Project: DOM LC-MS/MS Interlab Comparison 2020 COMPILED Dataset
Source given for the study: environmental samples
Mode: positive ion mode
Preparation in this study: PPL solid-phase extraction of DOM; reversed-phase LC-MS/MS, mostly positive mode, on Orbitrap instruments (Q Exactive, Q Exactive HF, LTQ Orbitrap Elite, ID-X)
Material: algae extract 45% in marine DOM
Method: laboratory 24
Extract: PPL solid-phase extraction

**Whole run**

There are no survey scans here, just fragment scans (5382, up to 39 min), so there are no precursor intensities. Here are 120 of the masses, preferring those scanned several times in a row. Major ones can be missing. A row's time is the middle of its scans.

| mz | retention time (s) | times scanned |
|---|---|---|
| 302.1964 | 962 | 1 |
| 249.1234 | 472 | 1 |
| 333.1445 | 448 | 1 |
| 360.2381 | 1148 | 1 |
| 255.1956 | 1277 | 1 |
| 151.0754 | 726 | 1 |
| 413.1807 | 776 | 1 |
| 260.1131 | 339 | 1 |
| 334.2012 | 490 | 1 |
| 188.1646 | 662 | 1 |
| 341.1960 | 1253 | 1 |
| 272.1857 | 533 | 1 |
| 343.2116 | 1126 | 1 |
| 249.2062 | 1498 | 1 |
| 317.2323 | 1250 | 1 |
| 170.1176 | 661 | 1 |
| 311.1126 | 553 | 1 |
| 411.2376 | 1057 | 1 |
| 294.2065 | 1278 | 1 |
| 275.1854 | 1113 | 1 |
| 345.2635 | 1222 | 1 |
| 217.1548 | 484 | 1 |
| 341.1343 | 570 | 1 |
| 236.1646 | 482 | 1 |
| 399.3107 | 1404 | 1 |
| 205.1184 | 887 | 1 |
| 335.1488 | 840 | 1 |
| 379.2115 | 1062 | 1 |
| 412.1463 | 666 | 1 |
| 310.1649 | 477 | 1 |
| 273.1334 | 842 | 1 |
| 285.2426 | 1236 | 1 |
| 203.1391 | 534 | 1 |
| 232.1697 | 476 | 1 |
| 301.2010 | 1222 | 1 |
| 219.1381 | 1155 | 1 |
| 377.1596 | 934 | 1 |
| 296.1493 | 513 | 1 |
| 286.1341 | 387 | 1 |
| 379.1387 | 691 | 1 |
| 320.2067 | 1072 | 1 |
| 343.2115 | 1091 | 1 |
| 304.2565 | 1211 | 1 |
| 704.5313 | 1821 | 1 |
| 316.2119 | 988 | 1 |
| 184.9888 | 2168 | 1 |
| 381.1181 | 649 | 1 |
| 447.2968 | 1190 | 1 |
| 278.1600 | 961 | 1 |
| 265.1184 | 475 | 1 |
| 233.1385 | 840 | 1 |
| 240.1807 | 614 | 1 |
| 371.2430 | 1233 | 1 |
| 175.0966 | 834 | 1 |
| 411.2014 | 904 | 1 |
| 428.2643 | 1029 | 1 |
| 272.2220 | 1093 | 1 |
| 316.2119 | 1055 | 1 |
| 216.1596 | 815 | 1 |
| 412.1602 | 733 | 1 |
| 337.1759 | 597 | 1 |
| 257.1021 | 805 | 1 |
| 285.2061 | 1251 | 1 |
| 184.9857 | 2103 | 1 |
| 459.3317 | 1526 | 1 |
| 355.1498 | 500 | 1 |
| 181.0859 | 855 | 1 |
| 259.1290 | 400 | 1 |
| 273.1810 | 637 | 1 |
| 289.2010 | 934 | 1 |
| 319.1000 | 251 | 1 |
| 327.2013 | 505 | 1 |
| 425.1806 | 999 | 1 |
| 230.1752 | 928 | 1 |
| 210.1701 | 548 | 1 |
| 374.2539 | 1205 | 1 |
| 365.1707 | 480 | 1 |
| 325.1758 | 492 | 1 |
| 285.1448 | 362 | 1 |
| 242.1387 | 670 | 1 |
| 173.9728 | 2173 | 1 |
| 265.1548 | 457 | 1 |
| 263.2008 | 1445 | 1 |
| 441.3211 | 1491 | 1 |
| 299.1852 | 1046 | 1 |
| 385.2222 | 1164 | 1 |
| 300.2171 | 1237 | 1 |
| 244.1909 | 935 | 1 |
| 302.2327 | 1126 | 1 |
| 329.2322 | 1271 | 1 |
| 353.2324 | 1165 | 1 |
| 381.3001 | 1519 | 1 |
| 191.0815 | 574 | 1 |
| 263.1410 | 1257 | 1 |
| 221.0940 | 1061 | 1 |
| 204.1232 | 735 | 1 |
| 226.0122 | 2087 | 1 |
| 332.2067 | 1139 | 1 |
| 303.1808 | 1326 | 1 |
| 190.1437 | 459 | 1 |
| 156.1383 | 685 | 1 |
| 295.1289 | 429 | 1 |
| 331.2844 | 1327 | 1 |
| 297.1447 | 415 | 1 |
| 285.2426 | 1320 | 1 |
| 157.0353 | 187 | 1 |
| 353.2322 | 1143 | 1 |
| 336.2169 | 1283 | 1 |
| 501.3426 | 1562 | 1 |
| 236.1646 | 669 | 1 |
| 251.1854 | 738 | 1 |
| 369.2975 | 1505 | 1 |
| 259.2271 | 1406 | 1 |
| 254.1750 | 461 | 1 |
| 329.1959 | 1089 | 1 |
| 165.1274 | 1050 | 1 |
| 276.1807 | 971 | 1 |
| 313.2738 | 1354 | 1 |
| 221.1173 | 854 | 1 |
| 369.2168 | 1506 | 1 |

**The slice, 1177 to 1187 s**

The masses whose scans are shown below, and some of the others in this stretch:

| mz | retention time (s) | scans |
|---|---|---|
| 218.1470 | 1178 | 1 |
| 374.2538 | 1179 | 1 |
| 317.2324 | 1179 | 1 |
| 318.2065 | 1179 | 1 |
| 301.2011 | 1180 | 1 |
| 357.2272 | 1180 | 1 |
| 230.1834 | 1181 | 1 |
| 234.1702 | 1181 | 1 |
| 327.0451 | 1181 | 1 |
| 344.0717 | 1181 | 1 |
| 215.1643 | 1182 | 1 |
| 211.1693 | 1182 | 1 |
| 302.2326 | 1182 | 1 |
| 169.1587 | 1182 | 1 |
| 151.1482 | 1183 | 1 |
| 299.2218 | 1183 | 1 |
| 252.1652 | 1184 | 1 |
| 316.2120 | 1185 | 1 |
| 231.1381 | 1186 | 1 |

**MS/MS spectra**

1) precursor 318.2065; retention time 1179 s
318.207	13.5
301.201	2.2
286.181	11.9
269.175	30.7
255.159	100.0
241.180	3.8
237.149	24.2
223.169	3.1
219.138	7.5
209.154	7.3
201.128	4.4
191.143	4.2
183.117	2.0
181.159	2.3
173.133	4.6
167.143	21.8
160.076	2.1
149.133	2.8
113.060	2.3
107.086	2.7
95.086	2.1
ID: Ion formula probably C19H28NO3+.

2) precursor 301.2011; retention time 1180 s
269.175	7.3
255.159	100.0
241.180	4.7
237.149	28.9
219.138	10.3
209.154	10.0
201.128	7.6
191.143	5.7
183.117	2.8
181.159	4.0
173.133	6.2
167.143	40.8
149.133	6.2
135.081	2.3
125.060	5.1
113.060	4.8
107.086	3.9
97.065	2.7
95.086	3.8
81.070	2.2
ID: Ion C16H29O5+, likely [M+H]+ of C16H28O5; structure open. Estimated probability 0.88.
Annotated peaks:
  113.060: C6H9O2+ loss of C10H20O3
  125.060: C7H9O2+ loss of C9H20O3
  149.133: C11H17+ loss of C5H12O5
  167.143: C11H19O+ loss of C5H10O4
  173.133: C13H17+
  181.159: C12H21O+ loss of C4H8O4
  191.143: C13H19O+
  201.128: C14H17O+
  209.154: C13H21O2+ loss of C3H8O3
  219.138: C14H19O2+
  237.149: C14H21O3+
  241.180: C14H25O3+ loss of C2H4O2
  255.159: C14H23O4+ loss of C2H6O
  269.175: C15H25O4+ loss of CH4O

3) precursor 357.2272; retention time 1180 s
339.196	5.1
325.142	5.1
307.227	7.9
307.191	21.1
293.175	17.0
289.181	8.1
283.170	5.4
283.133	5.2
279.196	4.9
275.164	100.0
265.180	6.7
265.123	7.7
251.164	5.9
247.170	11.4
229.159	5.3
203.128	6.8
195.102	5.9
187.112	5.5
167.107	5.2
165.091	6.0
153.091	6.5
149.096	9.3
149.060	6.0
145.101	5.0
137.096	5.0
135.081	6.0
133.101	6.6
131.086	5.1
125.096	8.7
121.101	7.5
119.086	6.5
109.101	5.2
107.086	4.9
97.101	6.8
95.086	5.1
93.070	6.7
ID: Ion C19H33O6+, likely [M+H]+ of C19H32O6; structure open. Estimated probability 0.92.
Annotated peaks:
  93.070: C7H9+
  95.086: C7H11+
  97.101: C7H13+
  107.086: C8H11+
  109.101: C8H13+
  119.086: C9H11+
  121.101: C9H13+
  125.096: C8H13O+
  131.086: C10H11+
  133.101: C10H13+
  135.081: C9H11O+
  137.096: C9H13O+
  145.101: C11H13+
  149.060: C9H9O2+
  149.096: C10H13O+
  153.091: C9H13O2+
  165.091: C10H13O2+ loss of C9H20O4
  167.107: C10H15O2+ loss of C9H18O4
  187.112: C13H15O+
  195.102: C11H15O3+ loss of C8H18O3
  203.128: C10H19O4+ loss of C9H14O2
  229.159: C16H21O+
  247.170: C16H23O2+
  251.164: C15H23O3+ loss of C4H10O3
  265.180: C16H25O3+ loss of C3H8O3
  275.164: C17H23O3+
  279.196: C17H27O3+ loss of C2H6O3
  289.181: C18H25O3+
  293.175: C17H25O4+
  307.191: C18H27O4+

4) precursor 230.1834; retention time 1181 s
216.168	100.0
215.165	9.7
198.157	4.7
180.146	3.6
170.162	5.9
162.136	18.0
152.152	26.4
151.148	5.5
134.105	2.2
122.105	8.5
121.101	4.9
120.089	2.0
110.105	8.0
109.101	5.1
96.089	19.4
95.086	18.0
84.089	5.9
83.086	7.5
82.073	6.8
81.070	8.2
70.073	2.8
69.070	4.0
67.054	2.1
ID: The ion is C13H25O3+. The selected precursor is its M+1 isotope peak.

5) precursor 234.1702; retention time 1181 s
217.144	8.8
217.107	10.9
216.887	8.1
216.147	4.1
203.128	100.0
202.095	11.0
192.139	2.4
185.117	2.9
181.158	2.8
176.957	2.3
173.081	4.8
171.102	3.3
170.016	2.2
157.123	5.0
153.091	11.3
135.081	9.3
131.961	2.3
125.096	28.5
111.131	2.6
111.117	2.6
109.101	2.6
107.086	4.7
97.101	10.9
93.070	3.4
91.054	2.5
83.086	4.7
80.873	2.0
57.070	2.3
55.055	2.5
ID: [M+NH4]+ of C11H20O4; a weak lead is Dimethyl azelate, COC(=O)CCCCCCCC(=O)OC or something close to it. Estimated probability 0.51. Class: Fatty Acyls.
Possible structures for C11H20O4 [M+NH4]+ (probability):
  0.31 Dimethyl azelate, COC(=O)CCCCCCCC(=O)OC
  0.06 10-Methoxy-10-oxodecanoic acid, COC(=O)CCCCCCCCC(=O)O
  0.63 something else
Annotated peaks:
  83.086: C6H11+ loss of C5H13NO4
  97.101: C7H13+ loss of C4H11NO4
  107.086: C8H11+
  125.096: C8H13O+
  135.081: C9H11O+
  153.091: C9H13O2+
  157.123: C9H17O2+ loss of C2H7NO2
  203.128: C10H19O4+ loss of CH5N
  217.144: C11H21O4+ loss of NH3

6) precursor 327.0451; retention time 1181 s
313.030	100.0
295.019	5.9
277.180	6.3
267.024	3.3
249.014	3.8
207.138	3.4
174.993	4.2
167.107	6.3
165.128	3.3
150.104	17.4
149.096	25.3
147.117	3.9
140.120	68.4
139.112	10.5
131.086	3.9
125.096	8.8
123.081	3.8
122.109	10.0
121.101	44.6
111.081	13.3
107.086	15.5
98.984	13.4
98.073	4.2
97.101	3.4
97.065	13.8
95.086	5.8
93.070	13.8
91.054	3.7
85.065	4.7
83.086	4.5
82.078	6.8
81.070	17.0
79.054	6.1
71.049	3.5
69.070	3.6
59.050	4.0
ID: Fragments with one fitting formula: 125.096 C8H13O+, 121.101 C9H13+, 111.081 C7H11O+, 107.086 C8H11+, 97.065 C6H9O+, 95.086 C7H11+, 93.070 C7H9+, 81.070 C6H9+, 79.054 C6H7+. Candidate ion formulas, none certain: C15H16ClO4S+, score 0.18.

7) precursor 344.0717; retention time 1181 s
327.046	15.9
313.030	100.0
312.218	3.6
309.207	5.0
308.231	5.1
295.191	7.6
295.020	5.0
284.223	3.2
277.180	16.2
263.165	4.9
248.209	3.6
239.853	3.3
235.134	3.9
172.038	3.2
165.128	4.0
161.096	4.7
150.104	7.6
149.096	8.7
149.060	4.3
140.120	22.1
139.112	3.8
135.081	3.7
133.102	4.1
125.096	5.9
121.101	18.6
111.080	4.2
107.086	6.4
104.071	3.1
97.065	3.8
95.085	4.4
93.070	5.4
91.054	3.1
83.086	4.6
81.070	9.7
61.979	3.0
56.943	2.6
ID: Precursor loses NH3 to 327.046, CH5N to 313.030. Fragments with one fitting formula: 125.096 C8H13O+, 121.101 C9H13+, 107.086 C8H11+, 93.070 C7H9+, 81.070 C6H9+. Candidate ion formulas, none certain: C15H19ClNO4S+, score 0.25.

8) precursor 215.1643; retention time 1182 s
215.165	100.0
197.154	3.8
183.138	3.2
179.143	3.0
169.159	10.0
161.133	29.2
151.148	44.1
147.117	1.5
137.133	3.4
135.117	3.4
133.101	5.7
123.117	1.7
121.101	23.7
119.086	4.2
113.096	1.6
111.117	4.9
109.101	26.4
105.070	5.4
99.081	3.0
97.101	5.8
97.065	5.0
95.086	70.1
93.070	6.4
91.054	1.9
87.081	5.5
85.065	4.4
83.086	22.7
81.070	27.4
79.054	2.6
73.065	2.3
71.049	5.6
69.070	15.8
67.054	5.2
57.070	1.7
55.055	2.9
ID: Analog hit: Dodecanedioic acid | O=C(O)CCCCCCCCCCC(=O)O | [M+H-H2O]+ | delta +2.0157 | +H2. That gives C12H23O3+. Most simply two more hydrogens (a reduced form), position undetermined. The link is tentative.
Annotated peaks:
  55.055: C4H7+ loss of C8H16O3
  57.070: C4H9+ loss of C8H14O3
  67.054: C5H7+ loss of C7H16O3
  69.070: C5H9+ loss of C7H14O3
  71.049: C4H7O+ loss of C8H16O2
  73.065: C4H9O+ loss of C8H14O2
  79.054: C6H7+
  81.070: C6H9+ loss of C6H14O3
  83.086: C6H11+ loss of C6H12O3
  85.065: C5H9O+ loss of C7H14O2
  87.081: C5H11O+ loss of C7H12O2
  91.054: C7H7+
  93.070: C7H9+
  95.086: C7H11+ loss of C5H12O3
  97.065: C6H9O+ loss of C6H14O2
  97.101: C7H13+ loss of C5H10O3
  99.081: C6H11O+ loss of C6H12O2
  105.070: C8H9+
  109.101: C8H13+ loss of C4H10O3
  111.117: C8H15+ loss of C4H8O3
  113.096: C7H13O+ loss of C5H10O2
  119.086: C9H11+
  121.101: C9H13+
  123.117: C9H15+ loss of C3H8O3
  133.101: C10H13+
  135.117: C10H15+
  137.133: C10H17+ loss of C2H6O3
  151.148: C11H19+ loss of CH2O2 + H2O
  161.133: C12H17+ loss of 3 H2O
  169.159: C11H21O+ loss of CH2O2
  215.165: C12H23O3+ (precursor)

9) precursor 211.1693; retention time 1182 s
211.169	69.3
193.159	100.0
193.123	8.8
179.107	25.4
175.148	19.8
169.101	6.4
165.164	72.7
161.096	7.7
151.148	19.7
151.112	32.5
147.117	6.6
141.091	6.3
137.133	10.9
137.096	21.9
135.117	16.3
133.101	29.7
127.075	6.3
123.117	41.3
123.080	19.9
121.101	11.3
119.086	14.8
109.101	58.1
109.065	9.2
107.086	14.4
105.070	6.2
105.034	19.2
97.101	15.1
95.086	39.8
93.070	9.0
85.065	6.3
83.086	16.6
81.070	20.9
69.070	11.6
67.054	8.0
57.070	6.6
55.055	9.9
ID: Ion C13H23O2+, likely [M+H]+ of C13H22O2; structure open. Estimated probability 0.86.
Annotated peaks:
  55.055: C4H7+ loss of C9H16O2
  57.070: C4H9+ loss of C9H14O2
  67.054: C5H7+ loss of C8H16O2
  69.070: C5H9+ loss of C8H14O2
  81.070: C6H9+ loss of C7H14O2
  83.086: C6H11+ loss of C7H12O2
  85.065: C5H9O+ loss of C8H14O
  93.070: C7H9+ loss of C6H14O2
  95.086: C7H11+ loss of C6H12O2
  97.101: C7H13+ loss of C6H10O2
  105.070: C8H9+
  107.086: C8H11+ loss of C5H12O2
  109.065: C7H9O+ loss of C6H14O
  109.101: C8H13+ loss of C5H10O2
  121.101: C9H13+ loss of C4H10O2
  123.080: C8H11O+ loss of C5H12O
  123.117: C9H15+ loss of C4H8O2
  127.075: C7H11O2+ loss of C6H12
  133.101: C10H13+
  135.117: C10H15+ loss of C3H8O2
  137.096: C9H13O+ loss of C4H10O
  137.133: C10H17+ loss of C3H6O2
  141.091: C8H13O2+ loss of C5H10
  147.117: C11H15+
  151.112: C10H15O+ loss of C3H8O
  151.148: C11H19+ loss of C2H4O2
  165.164: C12H21+ loss of CH2O2
  175.148: C13H19+ loss of 2 H2O
  193.159: C13H21O+ loss of H2O
  211.169: C13H23O2+ (precursor)

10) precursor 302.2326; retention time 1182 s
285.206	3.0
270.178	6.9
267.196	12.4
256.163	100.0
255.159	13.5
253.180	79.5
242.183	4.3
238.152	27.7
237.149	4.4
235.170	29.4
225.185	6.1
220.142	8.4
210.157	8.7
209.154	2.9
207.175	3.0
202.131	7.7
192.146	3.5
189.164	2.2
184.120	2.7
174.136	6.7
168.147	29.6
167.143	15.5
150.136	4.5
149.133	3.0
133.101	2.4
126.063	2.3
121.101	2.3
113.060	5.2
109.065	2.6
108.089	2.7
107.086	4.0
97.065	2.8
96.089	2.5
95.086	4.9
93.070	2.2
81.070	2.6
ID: Ion C16H32NO4+, likely [M+NH4]+ of C16H28O4; structure open. Much of the strong signal is not assigned to this ion.

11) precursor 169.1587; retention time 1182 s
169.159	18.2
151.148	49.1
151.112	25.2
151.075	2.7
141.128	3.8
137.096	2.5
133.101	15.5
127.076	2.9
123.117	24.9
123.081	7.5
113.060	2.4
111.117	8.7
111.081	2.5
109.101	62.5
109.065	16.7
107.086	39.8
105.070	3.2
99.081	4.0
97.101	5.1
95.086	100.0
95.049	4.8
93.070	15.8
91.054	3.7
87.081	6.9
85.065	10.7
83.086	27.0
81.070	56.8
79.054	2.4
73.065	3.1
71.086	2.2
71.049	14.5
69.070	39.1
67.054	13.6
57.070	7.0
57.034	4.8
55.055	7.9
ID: Ion C11H21O+, likely [M+H]+ of C11H20O; structure open. Estimated probability 0.88.
Possible structures for C11H20O [M+H]+ (probability):
  0.05 4,8-Dimethylnona-3,7-dien-2-ol, CC(C)=CCCC(C)=CC(C)O
  0.05 5,7-dimethylnon-5-en-2-one, CCC(C)C=C(C)CCC(C)=O
  0.05 6,8-dimethylnon-5-en-2-one, CC(=O)CCC=C(C)CC(C)C
  0.05 5-methyldec-5-en-2-one, CCCCC=C(C)CCC(C)=O
  0.80 something else
Annotated peaks:
  55.055: C4H7+ loss of C7H14O
  57.034: C3H5O+ loss of C8H16
  57.070: C4H9+ loss of C7H12O
  67.054: C5H7+ loss of C6H14O
  69.070: C5H9+ loss of C6H12O
  71.049: C4H7O+ loss of C7H14
  81.070: C6H9+ loss of C5H12O
  83.086: C6H11+ loss of C5H10O
  85.065: C5H9O+ loss of C6H12
  87.081: C5H11O+ loss of C6H10
  95.086: C7H11+ loss of C4H10O
  97.101: C7H13+ loss of C4H8O
  99.081: C6H11O+ loss of C5H10
  107.086: C8H11+
  109.101: C8H13+ loss of C3H8O
  111.117: C8H15+ loss of C3H6O
  123.117: C9H15+ loss of C2H6O
  151.148: C11H19+ loss of H2O
  169.159: C11H21O+ (precursor)

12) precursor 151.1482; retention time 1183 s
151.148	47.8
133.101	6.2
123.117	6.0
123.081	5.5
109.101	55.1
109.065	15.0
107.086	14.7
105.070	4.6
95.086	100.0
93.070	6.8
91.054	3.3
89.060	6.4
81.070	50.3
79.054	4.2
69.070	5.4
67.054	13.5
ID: The ion is C11H19+. Estimated probability 1.00.
Annotated peaks:
  67.054: C5H7+ loss of C6H12
  69.070: C5H9+ loss of C6H10
  79.054: C6H7+ loss of C5H12
  81.070: C6H9+ loss of C5H10
  93.070: C7H9+ loss of C4H10
  95.086: C7H11+ loss of C4H8
  107.086: C8H11+ loss of C3H8
  109.101: C8H13+ loss of C3H6
  123.117: C9H15+ loss of C2H4
  151.148: C11H19+ (precursor)

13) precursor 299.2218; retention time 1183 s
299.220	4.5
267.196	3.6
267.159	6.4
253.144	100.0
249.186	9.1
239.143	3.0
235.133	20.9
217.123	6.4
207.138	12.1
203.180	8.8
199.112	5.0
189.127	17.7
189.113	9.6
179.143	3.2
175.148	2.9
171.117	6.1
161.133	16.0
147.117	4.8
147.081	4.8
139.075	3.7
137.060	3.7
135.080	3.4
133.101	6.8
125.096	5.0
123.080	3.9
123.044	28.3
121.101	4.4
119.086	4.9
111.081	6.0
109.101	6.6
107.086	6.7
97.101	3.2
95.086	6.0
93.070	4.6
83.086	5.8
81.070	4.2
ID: The ion is C17H31O4+. This scan alone may not settle the call. Much of the strong signal is not assigned to this ion.

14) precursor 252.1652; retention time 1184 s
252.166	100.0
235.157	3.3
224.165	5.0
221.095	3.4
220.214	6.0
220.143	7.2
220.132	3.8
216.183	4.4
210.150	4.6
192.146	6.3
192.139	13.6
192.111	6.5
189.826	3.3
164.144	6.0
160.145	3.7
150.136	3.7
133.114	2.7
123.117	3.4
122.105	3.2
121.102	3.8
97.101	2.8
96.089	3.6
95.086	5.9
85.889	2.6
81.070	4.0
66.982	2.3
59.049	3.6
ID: Unassigned.

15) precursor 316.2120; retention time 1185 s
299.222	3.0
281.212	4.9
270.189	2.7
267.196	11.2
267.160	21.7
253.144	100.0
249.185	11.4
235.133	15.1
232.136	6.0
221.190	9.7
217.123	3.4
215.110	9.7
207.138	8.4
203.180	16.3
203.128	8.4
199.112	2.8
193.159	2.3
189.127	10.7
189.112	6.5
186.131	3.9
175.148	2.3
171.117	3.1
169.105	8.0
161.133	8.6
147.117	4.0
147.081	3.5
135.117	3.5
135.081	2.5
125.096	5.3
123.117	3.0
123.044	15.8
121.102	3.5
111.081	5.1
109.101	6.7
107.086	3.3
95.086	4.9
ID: Ion C16H30NO5+, likely [M+NH4]+ of C16H26O5; structure open. Estimated probability 0.82.
Annotated peaks:
  95.086: C7H11+
  109.101: C8H13+
  111.081: C7H11O+
  123.044: C7H7O2+
  125.096: C8H13O+ loss of C8H17NO4
  147.117: C11H15+
  161.133: C12H17+
  189.112: C9H17O4+ loss of C7H13NO
  189.127: C13H17O+
  203.128: C10H19O4+ loss of C6H11NO
  203.180: C15H23+
  207.138: C13H19O2+
  221.190: C15H25O+ loss of CH5NO4
  235.133: C14H19O3+
  253.144: C14H21O4+
  267.160: C15H23O4+

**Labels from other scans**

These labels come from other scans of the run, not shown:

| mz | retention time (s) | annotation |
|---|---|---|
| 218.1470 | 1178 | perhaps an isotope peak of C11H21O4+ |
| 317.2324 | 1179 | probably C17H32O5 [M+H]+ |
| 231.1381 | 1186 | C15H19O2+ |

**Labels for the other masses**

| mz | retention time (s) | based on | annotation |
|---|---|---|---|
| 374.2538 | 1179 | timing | probably [M+NH4]+ of the molecule that gives 357.2272 (C19H32O6) |
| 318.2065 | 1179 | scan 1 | tentatively C19H28NO3+ |
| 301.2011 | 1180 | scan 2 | probably C16H28O5 [M+H]+ |
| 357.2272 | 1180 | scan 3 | probably C19H32O6 [M+H]+ |
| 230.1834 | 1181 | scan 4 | perhaps an isotope peak of C13H25O3+ |
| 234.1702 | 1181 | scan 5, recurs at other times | tentatively Dimethyl azelate or an isomer, C11H20O4 [M+NH4]+ (perhaps background, or a peak's tail) |
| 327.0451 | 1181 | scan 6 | unknown |
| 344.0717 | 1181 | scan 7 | unknown |
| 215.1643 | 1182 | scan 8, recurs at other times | C12H23O3+ (perhaps background, or a peak's tail) |
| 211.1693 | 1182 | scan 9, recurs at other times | probably C13H22O2 [M+H]+ (perhaps background, or a peak's tail) |
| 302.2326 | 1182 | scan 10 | probably C16H28O4 [M+NH4]+ (the spectrum may be mixed) |
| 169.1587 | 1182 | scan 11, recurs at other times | probably C11H20O [M+H]+ (perhaps background, or a peak's tail) |
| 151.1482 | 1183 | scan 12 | C11H19+ |
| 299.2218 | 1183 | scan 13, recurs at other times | probably C17H31O4+ (the spectrum may be mixed) (perhaps background, or a peak's tail) |
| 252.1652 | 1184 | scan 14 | unknown |
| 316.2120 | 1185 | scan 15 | probably C16H26O5 [M+NH4]+ |

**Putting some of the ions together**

- At 1180 s, 2 masses probably come from one molecule, C19H32O6: 357.2272 [M+H]+ and 374.2538 [M+NH4]+.